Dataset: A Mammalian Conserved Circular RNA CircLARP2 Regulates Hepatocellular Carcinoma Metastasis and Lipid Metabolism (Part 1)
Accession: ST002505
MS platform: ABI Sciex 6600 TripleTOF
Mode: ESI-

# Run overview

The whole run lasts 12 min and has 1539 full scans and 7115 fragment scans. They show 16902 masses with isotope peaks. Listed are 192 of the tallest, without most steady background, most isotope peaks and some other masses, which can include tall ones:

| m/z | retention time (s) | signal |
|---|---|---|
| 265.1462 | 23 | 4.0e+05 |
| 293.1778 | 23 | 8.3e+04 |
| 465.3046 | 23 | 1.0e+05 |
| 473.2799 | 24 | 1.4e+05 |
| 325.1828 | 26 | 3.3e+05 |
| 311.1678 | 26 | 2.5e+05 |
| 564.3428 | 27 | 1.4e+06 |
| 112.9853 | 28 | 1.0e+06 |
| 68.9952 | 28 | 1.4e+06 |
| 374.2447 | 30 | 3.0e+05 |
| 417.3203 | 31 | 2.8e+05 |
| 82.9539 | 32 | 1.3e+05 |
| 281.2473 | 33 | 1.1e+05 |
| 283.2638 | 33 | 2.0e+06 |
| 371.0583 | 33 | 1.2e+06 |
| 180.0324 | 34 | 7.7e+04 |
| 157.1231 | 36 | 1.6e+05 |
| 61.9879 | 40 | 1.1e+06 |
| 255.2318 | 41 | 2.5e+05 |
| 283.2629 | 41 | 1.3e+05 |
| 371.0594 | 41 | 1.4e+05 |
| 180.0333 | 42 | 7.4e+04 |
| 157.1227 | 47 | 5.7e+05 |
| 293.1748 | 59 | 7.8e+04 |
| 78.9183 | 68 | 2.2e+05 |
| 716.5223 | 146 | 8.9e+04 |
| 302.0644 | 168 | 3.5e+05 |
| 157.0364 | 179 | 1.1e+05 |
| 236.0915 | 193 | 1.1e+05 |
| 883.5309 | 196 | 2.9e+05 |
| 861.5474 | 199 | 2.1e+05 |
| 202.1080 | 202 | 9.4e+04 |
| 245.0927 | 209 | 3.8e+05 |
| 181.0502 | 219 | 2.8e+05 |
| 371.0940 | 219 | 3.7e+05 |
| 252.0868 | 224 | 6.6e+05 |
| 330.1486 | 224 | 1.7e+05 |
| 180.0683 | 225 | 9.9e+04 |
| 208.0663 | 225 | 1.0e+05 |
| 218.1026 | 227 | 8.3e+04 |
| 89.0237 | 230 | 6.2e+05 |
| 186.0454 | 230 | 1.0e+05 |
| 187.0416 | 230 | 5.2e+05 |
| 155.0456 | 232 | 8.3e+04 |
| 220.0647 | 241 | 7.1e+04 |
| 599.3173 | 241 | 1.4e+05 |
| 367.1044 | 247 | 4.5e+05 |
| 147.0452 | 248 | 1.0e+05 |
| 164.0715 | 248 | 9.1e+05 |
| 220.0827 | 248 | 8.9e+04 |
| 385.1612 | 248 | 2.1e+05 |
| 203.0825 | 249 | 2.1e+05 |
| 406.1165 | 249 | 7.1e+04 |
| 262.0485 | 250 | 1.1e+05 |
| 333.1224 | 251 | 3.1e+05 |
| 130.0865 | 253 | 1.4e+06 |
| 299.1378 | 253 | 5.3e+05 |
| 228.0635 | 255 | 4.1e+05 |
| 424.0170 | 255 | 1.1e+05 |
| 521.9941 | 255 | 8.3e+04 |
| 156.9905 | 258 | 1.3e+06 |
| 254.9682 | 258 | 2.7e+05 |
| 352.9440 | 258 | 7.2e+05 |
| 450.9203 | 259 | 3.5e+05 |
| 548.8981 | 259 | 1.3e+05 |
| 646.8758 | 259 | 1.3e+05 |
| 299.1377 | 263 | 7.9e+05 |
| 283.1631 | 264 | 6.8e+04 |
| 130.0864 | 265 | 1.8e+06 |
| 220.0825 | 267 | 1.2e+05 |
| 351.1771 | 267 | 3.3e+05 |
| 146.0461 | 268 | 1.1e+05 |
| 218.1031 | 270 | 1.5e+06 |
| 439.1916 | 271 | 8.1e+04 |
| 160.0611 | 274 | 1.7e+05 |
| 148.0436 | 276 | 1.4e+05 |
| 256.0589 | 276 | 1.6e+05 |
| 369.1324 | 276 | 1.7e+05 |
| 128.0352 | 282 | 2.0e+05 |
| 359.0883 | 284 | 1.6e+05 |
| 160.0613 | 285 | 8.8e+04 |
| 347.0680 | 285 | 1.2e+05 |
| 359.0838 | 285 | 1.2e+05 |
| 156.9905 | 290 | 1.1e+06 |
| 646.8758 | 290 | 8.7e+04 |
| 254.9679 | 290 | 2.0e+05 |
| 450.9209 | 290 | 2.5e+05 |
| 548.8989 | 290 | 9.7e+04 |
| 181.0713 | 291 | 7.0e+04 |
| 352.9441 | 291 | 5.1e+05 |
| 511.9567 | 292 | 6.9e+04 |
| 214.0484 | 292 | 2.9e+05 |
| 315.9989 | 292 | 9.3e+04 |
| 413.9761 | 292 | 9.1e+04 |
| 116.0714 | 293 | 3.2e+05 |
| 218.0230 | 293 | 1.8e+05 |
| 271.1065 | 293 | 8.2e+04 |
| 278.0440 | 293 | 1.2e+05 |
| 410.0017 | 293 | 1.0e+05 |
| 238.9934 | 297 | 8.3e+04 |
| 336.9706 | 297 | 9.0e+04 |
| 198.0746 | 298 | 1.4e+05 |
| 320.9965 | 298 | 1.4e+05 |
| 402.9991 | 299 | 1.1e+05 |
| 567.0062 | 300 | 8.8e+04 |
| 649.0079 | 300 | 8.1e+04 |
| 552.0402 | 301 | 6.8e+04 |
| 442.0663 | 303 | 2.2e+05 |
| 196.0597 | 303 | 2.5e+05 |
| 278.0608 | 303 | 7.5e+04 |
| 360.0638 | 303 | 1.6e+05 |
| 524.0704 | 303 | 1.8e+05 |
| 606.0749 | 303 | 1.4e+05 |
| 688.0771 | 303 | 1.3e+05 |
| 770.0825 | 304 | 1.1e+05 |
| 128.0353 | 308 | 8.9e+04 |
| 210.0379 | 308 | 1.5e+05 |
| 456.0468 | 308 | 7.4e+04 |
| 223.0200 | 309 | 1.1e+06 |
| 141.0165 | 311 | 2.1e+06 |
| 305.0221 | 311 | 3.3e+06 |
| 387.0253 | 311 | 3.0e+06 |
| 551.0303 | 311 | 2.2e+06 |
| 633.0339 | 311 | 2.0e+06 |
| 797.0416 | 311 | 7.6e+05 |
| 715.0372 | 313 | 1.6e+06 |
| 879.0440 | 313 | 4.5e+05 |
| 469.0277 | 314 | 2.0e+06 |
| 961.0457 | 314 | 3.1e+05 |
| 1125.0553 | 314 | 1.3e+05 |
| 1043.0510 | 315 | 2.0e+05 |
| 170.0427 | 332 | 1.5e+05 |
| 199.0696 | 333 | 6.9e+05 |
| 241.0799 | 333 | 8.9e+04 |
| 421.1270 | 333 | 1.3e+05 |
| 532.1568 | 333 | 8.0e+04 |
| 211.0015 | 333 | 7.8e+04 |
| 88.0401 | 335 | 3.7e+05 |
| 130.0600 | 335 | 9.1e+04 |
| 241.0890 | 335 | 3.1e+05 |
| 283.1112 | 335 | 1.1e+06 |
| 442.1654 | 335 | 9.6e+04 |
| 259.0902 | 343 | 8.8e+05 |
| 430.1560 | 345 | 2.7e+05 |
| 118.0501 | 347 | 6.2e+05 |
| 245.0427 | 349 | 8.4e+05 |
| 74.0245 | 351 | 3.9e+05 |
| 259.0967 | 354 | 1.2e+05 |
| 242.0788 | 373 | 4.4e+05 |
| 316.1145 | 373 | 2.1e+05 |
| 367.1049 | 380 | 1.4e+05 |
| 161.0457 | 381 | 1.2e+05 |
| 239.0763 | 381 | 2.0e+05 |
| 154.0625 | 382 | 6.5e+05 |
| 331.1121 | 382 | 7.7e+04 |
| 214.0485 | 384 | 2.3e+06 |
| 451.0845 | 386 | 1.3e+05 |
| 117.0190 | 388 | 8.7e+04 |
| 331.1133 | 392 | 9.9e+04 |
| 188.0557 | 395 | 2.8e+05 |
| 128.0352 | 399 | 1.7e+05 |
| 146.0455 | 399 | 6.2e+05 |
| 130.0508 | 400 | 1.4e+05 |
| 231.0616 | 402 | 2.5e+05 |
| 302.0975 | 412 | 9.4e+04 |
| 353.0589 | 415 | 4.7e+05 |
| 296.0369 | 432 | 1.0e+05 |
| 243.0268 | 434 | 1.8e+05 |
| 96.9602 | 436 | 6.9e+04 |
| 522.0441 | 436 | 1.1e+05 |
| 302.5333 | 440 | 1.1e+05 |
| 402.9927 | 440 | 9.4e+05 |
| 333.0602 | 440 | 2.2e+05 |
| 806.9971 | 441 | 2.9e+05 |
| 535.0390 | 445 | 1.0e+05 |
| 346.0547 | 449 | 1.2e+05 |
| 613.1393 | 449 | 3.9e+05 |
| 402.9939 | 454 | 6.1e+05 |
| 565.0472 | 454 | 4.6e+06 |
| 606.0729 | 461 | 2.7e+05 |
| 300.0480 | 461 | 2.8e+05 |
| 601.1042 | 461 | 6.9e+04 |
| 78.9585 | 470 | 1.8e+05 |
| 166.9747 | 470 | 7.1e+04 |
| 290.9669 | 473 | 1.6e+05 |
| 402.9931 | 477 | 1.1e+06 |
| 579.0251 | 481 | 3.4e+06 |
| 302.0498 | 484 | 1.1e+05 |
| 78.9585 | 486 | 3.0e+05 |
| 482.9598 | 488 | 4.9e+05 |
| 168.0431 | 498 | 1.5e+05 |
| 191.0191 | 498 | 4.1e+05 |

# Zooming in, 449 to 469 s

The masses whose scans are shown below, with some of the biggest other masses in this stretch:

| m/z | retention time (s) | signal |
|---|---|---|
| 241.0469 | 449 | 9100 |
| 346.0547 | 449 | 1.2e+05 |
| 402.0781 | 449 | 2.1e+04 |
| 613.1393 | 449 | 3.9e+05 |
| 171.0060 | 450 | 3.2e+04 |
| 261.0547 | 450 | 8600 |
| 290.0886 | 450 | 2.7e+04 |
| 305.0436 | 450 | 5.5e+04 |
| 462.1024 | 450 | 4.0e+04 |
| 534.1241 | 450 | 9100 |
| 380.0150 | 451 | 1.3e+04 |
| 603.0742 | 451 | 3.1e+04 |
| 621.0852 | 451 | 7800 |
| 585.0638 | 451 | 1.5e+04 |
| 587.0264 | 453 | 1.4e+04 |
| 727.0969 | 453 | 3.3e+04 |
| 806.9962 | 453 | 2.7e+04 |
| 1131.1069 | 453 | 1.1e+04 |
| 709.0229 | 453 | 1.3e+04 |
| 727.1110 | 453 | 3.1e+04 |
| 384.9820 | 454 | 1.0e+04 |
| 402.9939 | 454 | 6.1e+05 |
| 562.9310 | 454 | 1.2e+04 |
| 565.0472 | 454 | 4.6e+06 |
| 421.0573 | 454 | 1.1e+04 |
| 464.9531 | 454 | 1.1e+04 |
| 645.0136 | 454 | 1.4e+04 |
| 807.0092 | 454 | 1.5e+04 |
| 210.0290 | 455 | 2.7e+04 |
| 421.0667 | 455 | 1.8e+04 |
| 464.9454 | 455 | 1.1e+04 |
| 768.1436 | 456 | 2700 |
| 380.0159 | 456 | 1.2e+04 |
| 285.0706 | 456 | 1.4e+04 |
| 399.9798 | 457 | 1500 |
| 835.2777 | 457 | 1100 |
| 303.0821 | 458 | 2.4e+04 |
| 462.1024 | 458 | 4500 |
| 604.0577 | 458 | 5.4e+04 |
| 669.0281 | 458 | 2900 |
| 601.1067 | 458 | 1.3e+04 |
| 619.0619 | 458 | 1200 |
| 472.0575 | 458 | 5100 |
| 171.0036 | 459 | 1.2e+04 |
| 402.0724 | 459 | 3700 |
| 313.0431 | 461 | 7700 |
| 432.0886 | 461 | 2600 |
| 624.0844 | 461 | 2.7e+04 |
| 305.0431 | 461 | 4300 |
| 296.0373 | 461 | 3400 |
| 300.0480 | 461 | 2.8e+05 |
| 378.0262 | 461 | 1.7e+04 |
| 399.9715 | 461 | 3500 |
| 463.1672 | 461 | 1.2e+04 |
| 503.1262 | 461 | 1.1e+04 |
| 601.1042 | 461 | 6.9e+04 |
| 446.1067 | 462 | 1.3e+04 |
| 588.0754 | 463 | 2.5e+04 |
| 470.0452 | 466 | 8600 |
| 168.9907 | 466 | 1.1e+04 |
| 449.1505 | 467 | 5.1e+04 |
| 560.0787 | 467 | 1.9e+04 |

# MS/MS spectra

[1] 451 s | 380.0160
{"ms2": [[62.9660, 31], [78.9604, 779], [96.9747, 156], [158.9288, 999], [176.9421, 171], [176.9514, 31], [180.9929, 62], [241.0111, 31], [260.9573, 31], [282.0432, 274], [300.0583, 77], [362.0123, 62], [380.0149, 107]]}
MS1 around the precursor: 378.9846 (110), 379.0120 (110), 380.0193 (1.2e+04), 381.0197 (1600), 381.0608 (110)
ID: Likely formula C8H17NO12P2 ([M-H]-, ion C8H16NO12P2-). Some main peaks are unassigned, so the spectrum may be mixed.

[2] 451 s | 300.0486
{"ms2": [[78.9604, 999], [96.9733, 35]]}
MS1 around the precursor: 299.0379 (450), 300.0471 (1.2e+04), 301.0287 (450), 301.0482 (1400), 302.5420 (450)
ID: Likely formula C8H16NO9P ([M-H]-, ion C8H15NO9P-). Class: Organooxygen compounds.
Peak assignments:
m/z 78.9604 O3P-
Candidates for C8H16NO9P [M-H]-, with the chance of each:
N-Acetyl-glucosamine 1-phosphate, CC(=O)NC1C(OP(=O)(O)O)OC(CO)C(O)C1O: 28%
N-Acetyl-D-Glucosamine 6-Phosphate, CC(=O)NC1C(O)OC(COP(=O)(O)O)C(O)C1O: 5%
none of these: 67%

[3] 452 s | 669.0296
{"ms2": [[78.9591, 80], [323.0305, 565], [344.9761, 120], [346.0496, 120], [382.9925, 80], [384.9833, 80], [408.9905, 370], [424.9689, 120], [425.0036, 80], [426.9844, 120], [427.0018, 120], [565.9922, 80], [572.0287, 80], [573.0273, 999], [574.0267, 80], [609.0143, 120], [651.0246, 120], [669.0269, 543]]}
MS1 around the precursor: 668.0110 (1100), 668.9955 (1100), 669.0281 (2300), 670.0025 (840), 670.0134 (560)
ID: Formula candidates: C22H22O22P-, score 0.09.

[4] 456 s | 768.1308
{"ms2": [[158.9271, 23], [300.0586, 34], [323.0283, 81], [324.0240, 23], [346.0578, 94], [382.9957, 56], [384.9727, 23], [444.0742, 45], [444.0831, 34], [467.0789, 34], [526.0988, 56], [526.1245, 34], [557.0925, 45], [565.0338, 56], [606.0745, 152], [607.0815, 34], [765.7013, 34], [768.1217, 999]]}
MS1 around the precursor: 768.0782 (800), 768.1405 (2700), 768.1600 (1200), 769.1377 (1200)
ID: Likely formula C23H37N3O22P2 ([M-H]-, ion C23H36N3O22P2-). This scan alone may not settle the call.
Peak assignments:
m/z 606.0745 C17H26N3O17P2-
m/z 768.1217 C23H36N3O22P2- (precursor)
Candidates for C23H37N3O22P2 [M-H]-, with the chance of each:
CC(=O)NC1C(OP(=O)(O)OP(=O)(O)OCC2OC(n3ccc(=O)[nH]c3=O)C(O)C2O)OC(CO)C(O)C1OC1OC(CO)C(O)C(O)C1O: 25%
CC(=O)NC1C(OP(=O)(O)OP(=O)(O)OCC2OC(n3ccc(=O)[nH]c3=O)C(O)C2O)OC(CO)C(OC2OC(CO)C(O)C(O)C2O)C1O: 13%
none of these: 62%

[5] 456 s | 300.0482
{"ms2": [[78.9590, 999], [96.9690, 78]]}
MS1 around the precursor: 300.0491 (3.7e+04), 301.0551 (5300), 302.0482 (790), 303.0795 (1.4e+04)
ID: Composition C8H15NO9P-; not identified further. Class: Organooxygen compounds. Possibly formed in the source.
Peak assignments:
m/z 78.9590 O3P-
m/z 96.9690 H2O4P-

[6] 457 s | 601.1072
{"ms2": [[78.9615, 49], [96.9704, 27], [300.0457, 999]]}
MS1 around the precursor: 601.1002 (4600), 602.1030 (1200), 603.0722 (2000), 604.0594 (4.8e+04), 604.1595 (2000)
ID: Appears at about the same time as scan 2, and the two masses fit one molecule, C8H16NO9P, as [M-H]- there and [2M-H]- here. The ion is then C16H31N2O18P2-.

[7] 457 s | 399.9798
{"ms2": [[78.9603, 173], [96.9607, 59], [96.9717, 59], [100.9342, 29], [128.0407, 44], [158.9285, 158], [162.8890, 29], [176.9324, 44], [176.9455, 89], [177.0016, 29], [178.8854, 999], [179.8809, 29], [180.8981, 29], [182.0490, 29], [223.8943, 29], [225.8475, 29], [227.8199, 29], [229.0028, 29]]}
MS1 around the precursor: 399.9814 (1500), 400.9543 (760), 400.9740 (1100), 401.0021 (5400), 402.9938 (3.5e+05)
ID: Reads as inorganic or metal-containing ion.

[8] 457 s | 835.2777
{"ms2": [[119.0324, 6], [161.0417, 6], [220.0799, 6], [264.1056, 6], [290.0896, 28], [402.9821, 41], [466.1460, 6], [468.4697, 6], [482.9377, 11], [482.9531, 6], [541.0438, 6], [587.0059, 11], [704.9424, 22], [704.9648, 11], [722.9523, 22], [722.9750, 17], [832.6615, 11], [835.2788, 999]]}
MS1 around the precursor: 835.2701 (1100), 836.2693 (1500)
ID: Tentative composition C31H51N2O24-. This scan alone may not settle the call.

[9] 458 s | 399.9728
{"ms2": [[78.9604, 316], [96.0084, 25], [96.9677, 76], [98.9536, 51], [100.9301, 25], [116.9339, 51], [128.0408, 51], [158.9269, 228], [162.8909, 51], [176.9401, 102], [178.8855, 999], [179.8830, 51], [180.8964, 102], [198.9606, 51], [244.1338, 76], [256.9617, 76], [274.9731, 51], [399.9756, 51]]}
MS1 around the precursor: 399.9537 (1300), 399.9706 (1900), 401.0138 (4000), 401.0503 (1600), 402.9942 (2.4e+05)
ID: Reads as inorganic or metal-containing ion.

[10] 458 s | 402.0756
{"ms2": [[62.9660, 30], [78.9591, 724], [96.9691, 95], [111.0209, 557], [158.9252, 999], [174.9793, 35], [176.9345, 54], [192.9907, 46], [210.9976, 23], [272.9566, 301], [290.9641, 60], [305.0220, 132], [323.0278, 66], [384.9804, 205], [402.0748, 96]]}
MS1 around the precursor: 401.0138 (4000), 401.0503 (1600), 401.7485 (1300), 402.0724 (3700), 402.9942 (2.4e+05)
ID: Reads as inorganic or metal-containing ion. The spectrum may be mixed.

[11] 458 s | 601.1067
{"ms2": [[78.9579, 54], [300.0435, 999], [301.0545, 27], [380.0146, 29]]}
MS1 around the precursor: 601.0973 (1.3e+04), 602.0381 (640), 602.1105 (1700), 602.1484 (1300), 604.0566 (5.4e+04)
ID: Composition C16H31N2O18P2-; not identified further.
Peak assignments:
m/z 78.9579 O3P-
m/z 300.0435 C15H11NO4P-

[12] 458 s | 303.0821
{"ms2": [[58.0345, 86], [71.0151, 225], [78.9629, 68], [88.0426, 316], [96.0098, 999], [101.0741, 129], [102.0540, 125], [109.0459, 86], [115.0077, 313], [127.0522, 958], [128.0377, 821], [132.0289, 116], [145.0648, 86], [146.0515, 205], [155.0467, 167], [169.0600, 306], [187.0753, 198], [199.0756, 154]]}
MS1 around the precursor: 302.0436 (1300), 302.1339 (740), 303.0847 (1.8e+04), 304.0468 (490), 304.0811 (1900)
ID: Likely spaglumic acid, CC(=O)NC(CC(=O)O)C(=O)NC(CCC(=O)O)C(=O)O or a close isomer (C11H16N2O8, [M-H]-). Class: Carboxylic acids and derivatives. This scan alone may not settle the call.
Peak assignments:
m/z 71.0151 C3H3O2-
m/z 96.0098 C4H2NO2-
m/z 127.0522 C5H7N2O2-
m/z 132.0289 C4H6NO4-
m/z 145.0648 C10H9O-
m/z 155.0467 C6H7N2O3-

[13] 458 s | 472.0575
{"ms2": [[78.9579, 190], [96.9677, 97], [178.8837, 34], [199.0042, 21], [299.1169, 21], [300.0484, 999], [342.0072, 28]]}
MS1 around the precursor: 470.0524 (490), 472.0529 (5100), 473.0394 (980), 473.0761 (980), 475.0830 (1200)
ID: Formula candidates: C18H20NO10P2-, score 0.14.

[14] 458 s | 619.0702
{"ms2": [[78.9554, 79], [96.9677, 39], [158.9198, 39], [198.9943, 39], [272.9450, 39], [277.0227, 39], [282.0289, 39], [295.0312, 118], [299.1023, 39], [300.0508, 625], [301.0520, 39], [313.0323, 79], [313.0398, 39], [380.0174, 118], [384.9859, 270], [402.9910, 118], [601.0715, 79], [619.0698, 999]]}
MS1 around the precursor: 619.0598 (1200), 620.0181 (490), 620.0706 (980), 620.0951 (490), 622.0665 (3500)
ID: Likely formula C17H26N4O17P2 ([M-H]-, ion C17H25N4O17P2-).
Candidates for C17H26N4O17P2 [M-H]-, with the chance of each:
CC(=O)NC1C(OP(=O)(O)OP(=O)(O)OCC2OC(n3ccc(=O)[nH]c3=O)C(O)C2O)OC(C(=O)O)C(O)C1N: 44%
CC(=O)NC1C(OP(=O)(O)OP(=O)(O)OCC2OC(n3ccc(=O)[nH]c3=O)C(O)C2O)OC(C(N)=O)C(O)C1O: 18%
O=c1[nH]cnc2c1ncn2C1OC(COP(=O)(O)OP(=O)(O)OC2OC(C(O)CO)C(O)C(O)C2O)C(O)C1O: 3%
none of these: 35%

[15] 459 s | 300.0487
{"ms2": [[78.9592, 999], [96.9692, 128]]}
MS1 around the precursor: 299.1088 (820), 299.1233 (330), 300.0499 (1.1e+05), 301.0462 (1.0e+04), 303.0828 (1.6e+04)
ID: Composition C8H15NO9P-; not identified further. Class: Organooxygen compounds. Possibly formed in the source.
Peak assignments:
m/z 78.9592 O3P-
m/z 96.9692 H2O4P-

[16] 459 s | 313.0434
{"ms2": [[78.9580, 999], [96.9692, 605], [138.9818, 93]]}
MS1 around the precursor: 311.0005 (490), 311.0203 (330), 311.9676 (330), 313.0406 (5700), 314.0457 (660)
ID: [M-H]- of C8H15N2O9P; best candidate, uncertain: Phosphoribosyl-N-formylglycineamide, O=CNCC(=O)NC1OC(COP(=O)(O)O)C(O)C1O.
Peak assignments:
m/z 78.9580 O3P-
m/z 96.9692 H2O4P-
Candidates for C8H15N2O9P [M-H]-, with the chance of each:
Phosphoribosyl-N-formylglycineamide, O=CNCC(=O)NC1OC(COP(=O)(O)O)C(O)C1O: 67%
O=CNCC(=O)NC1OCC(O)C(O)C1OP(=O)(O)O: 3%
none of these: 30%

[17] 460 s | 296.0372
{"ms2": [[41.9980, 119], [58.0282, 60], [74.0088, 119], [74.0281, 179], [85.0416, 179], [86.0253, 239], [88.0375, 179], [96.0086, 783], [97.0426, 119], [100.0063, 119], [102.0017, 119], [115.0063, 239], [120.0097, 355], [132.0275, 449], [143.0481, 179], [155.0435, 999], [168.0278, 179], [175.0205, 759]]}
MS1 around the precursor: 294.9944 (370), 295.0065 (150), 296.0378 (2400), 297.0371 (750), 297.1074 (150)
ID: Composition C8H14N3O5S2-; not identified further. This scan alone may not settle the call.

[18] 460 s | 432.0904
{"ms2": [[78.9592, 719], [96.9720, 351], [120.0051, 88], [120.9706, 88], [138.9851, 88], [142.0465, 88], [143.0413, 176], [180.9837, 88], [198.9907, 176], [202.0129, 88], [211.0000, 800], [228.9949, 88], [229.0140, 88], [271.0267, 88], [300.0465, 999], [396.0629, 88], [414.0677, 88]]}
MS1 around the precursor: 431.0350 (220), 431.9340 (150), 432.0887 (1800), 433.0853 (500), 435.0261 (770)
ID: Likely formula C13H24NO13P ([M-H]-, ion C13H23NO13P-).
Peak assignments:
m/z 78.9592 O3P-
m/z 120.9706 C2H2O4P-
m/z 211.0000 C5H8O7P-
m/z 300.0465 C8H15NO9P-

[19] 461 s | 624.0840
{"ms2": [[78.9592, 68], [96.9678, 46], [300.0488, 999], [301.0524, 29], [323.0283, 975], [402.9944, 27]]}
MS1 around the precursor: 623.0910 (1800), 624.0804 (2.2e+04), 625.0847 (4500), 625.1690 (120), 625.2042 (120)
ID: Formula candidates: C17H28N3O18P2-, score 0.87. The first would be C17H29N3O18P2 as [M-H]-.

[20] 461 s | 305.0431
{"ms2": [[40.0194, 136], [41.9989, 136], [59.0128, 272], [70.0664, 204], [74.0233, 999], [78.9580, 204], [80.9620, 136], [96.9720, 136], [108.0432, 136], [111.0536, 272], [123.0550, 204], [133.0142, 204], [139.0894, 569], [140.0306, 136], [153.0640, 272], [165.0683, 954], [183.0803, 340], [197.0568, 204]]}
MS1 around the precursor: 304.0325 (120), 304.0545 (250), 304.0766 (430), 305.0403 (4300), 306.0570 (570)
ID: Tentative composition C10H13N2O7S-.

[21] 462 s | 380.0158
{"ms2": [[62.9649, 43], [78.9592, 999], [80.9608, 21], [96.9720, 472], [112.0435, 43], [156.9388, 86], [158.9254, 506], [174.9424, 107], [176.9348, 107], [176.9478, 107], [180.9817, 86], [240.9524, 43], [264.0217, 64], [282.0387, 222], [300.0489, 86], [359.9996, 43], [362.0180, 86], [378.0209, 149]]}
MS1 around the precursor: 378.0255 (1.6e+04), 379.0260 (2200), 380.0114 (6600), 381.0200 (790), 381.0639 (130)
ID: Composition C8H16NO12P2-; not identified further. Class: Organooxygen compounds.
Peak assignments:
m/z 78.9592 O3P-
m/z 174.9424 C4O6P-
m/z 180.9817 C4H7O4P2-
m/z 240.9524 CH7O10P2-
m/z 282.0387 C8H13NO8P- (loss of H3PO4)
m/z 300.0489 C8H15NO9P- (loss of HPO3)

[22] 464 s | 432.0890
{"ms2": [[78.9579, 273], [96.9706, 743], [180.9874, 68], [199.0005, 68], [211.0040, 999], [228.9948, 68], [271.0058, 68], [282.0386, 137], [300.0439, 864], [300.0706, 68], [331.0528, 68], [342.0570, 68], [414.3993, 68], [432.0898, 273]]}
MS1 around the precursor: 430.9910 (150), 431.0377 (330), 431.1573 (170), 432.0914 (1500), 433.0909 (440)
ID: Likely formula C13H24NO13P ([M-H]-, ion C13H23NO13P-). Class: Organooxygen compounds.
Peak assignments:
m/z 78.9579 O3P-
m/z 96.9706 H2O4P-
m/z 199.0005 C4H8O7P-
m/z 282.0386 C8H13NO8P-
m/z 300.0706 C12H14NO8-
m/z 432.0898 C13H23NO13P- (precursor)

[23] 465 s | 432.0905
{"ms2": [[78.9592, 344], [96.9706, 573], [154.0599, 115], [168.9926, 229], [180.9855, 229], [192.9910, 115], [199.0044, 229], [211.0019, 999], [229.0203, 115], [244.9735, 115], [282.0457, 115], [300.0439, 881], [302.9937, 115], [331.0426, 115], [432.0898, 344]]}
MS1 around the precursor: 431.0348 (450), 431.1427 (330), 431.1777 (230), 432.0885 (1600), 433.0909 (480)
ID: Likely formula C13H24NO13P ([M-H]-, ion C13H23NO13P-). Class: Organooxygen compounds.
Peak assignments:
m/z 78.9592 O3P-
m/z 96.9706 H2O4P-
m/z 192.9910 C5H6O6P-
m/z 282.0457 C8H12NO10-
m/z 302.9937 C10H8O9P-
m/z 331.0426 C9H16O11P-
m/z 432.0898 C13H23NO13P- (precursor)

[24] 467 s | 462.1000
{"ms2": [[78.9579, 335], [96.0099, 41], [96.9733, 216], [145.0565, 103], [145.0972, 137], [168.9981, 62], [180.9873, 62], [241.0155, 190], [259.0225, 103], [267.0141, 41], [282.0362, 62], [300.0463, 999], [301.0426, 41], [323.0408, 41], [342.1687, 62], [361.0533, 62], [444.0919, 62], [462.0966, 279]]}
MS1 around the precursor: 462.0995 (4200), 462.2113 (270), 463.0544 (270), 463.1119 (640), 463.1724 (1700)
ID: Likely formula C14H26NO14P ([M-H]-, ion C14H25NO14P-). Class: Organooxygen compounds.
Peak assignments:
m/z 78.9579 O3P-
m/z 96.0099 C4H2NO2-
m/z 259.0225 C6H12O9P-
m/z 361.0533 C10H18O12P-
m/z 444.0919 C14H23NO13P- (loss of H2O)
m/z 462.0966 C14H25NO14P- (precursor)
Candidates for C14H26NO14P [M-H]-, with the chance of each:
6-(N-acetyl-glucosaminyl-1-phosphono)-mannose, CC(=O)NC1C(OP(=O)(O)OCC2OC(O)C(O)C(O)C2O)OC(CO)C(O)C1O: 15%
CC(=O)NC1C(OC2C(O)C(O)C(O)C(OP(=O)(O)O)C2O)OC(CO)C(O)C1O: 4%
CC(=O)NC1C(O)OC(CO)C(OC2OC(CO)C(O)C(O)C2OP(=O)(O)O)C1O: 3%
beta-Galp6P-(1->4)-GlcpNAc, CC(=O)NC1C(O)OC(CO)C(OC2OC(COP(=O)(O)O)C(O)C(O)C2O)C1O: 3%
none of these: 75%

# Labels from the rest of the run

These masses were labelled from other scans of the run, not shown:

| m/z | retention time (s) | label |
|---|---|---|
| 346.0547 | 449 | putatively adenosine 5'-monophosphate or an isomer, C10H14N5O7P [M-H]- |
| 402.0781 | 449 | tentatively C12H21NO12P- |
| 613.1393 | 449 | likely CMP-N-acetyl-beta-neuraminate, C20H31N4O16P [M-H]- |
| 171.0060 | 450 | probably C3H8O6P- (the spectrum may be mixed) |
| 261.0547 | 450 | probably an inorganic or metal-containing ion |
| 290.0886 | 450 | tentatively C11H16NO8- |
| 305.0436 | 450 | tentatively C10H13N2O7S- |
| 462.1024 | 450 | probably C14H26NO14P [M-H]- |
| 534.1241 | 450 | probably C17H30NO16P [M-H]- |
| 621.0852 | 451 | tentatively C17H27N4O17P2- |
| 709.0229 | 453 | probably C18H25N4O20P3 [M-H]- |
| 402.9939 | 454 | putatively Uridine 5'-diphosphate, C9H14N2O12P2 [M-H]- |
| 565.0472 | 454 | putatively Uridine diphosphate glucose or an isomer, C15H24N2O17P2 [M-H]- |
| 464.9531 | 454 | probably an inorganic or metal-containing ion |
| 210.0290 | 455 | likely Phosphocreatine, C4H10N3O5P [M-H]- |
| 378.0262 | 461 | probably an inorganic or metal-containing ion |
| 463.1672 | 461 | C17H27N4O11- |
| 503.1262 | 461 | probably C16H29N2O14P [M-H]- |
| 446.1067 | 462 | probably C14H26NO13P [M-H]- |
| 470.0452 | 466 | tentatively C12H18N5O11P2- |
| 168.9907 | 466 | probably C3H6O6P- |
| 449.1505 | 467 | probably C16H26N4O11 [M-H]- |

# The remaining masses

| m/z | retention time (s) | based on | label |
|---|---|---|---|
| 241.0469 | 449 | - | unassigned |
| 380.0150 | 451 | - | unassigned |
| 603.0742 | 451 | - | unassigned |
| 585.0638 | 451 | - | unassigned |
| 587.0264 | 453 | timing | probably [M+Na-2H]- of the molecule that gives 565.0472 (putatively Uridine diphosphate glucose or an isomer) |
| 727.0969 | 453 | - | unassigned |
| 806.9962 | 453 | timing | probably [2M-H]- of the molecule that gives 402.9939 (putatively Uridine 5'-diphosphate) |
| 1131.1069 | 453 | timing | probably [2M-H]- of the molecule that gives 565.0472 (putatively Uridine diphosphate glucose or an isomer) |
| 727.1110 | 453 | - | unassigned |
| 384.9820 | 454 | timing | probably [M-H-H2O]- of the molecule that gives 402.9939 (putatively Uridine 5'-diphosphate) |
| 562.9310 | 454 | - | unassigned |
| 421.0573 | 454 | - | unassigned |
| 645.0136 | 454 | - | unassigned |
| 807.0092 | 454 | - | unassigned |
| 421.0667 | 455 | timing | probably [2M-H]- of the molecule that gives 210.0290 (likely Phosphocreatine) |
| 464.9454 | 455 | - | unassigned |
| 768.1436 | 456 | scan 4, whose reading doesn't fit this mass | unassigned |
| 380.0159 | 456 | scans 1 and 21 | probably C8H17NO12P2 [M-H]- (the spectrum may be mixed) |
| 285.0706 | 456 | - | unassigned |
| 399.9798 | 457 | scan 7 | probably an inorganic or metal-containing ion |
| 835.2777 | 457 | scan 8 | tentatively C31H51N2O24- |
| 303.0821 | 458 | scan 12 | likely spaglumic acid or an isomer, C11H16N2O8 [M-H]- |
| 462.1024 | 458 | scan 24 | probably C14H26NO14P [M-H]- |
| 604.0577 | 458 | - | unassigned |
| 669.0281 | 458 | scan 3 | unassigned |
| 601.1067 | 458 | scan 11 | C16H31N2O18P2- |
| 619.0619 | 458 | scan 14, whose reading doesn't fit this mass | unassigned |
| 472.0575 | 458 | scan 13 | unassigned |
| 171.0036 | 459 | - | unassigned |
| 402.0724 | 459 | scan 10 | probably an inorganic or metal-containing ion |
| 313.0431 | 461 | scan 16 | tentatively Phosphoribosyl-N-formylglycineamide, C8H15N2O9P [M-H]- |
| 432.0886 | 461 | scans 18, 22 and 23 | probably C13H24NO13P [M-H]- |
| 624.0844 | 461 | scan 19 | unassigned |
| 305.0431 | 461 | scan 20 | tentatively C10H13N2O7S- |
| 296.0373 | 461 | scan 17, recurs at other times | probably C8H14N3O5S2- (perhaps background, or a peak's tail) |
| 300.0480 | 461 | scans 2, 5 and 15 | probably C8H16NO9P [M-H]- |
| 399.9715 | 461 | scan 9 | probably an inorganic or metal-containing ion |
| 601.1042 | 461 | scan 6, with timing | probably [2M-H]- of the molecule that gives 300.0480 (C8H16NO9P) |
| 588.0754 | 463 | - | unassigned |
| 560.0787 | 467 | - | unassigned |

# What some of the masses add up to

- At 454 s, 3 masses probably come from one molecule, putatively Uridine diphosphate glucose or an isomer (C15H24N2O17P2): 565.0472 [M-H]-, 587.0264 [M+Na-2H]- and 1131.1069 [2M-H]-.
- At 454 s, 3 masses probably come from one molecule, putatively Uridine 5'-diphosphate (C9H14N2O12P2): 402.9939 [M-H]-, 384.9820 [M-H-H2O]- and 806.9962 [2M-H]-.
- At 455 s, 2 masses probably come from one molecule, likely Phosphocreatine (C4H10N3O5P): 210.0290 [M-H]- and 421.0667 [2M-H]-.
- At 461 s, 2 masses probably come from one molecule, C8H16NO9P: 300.0480 [M-H]- and 601.1042 [2M-H]-.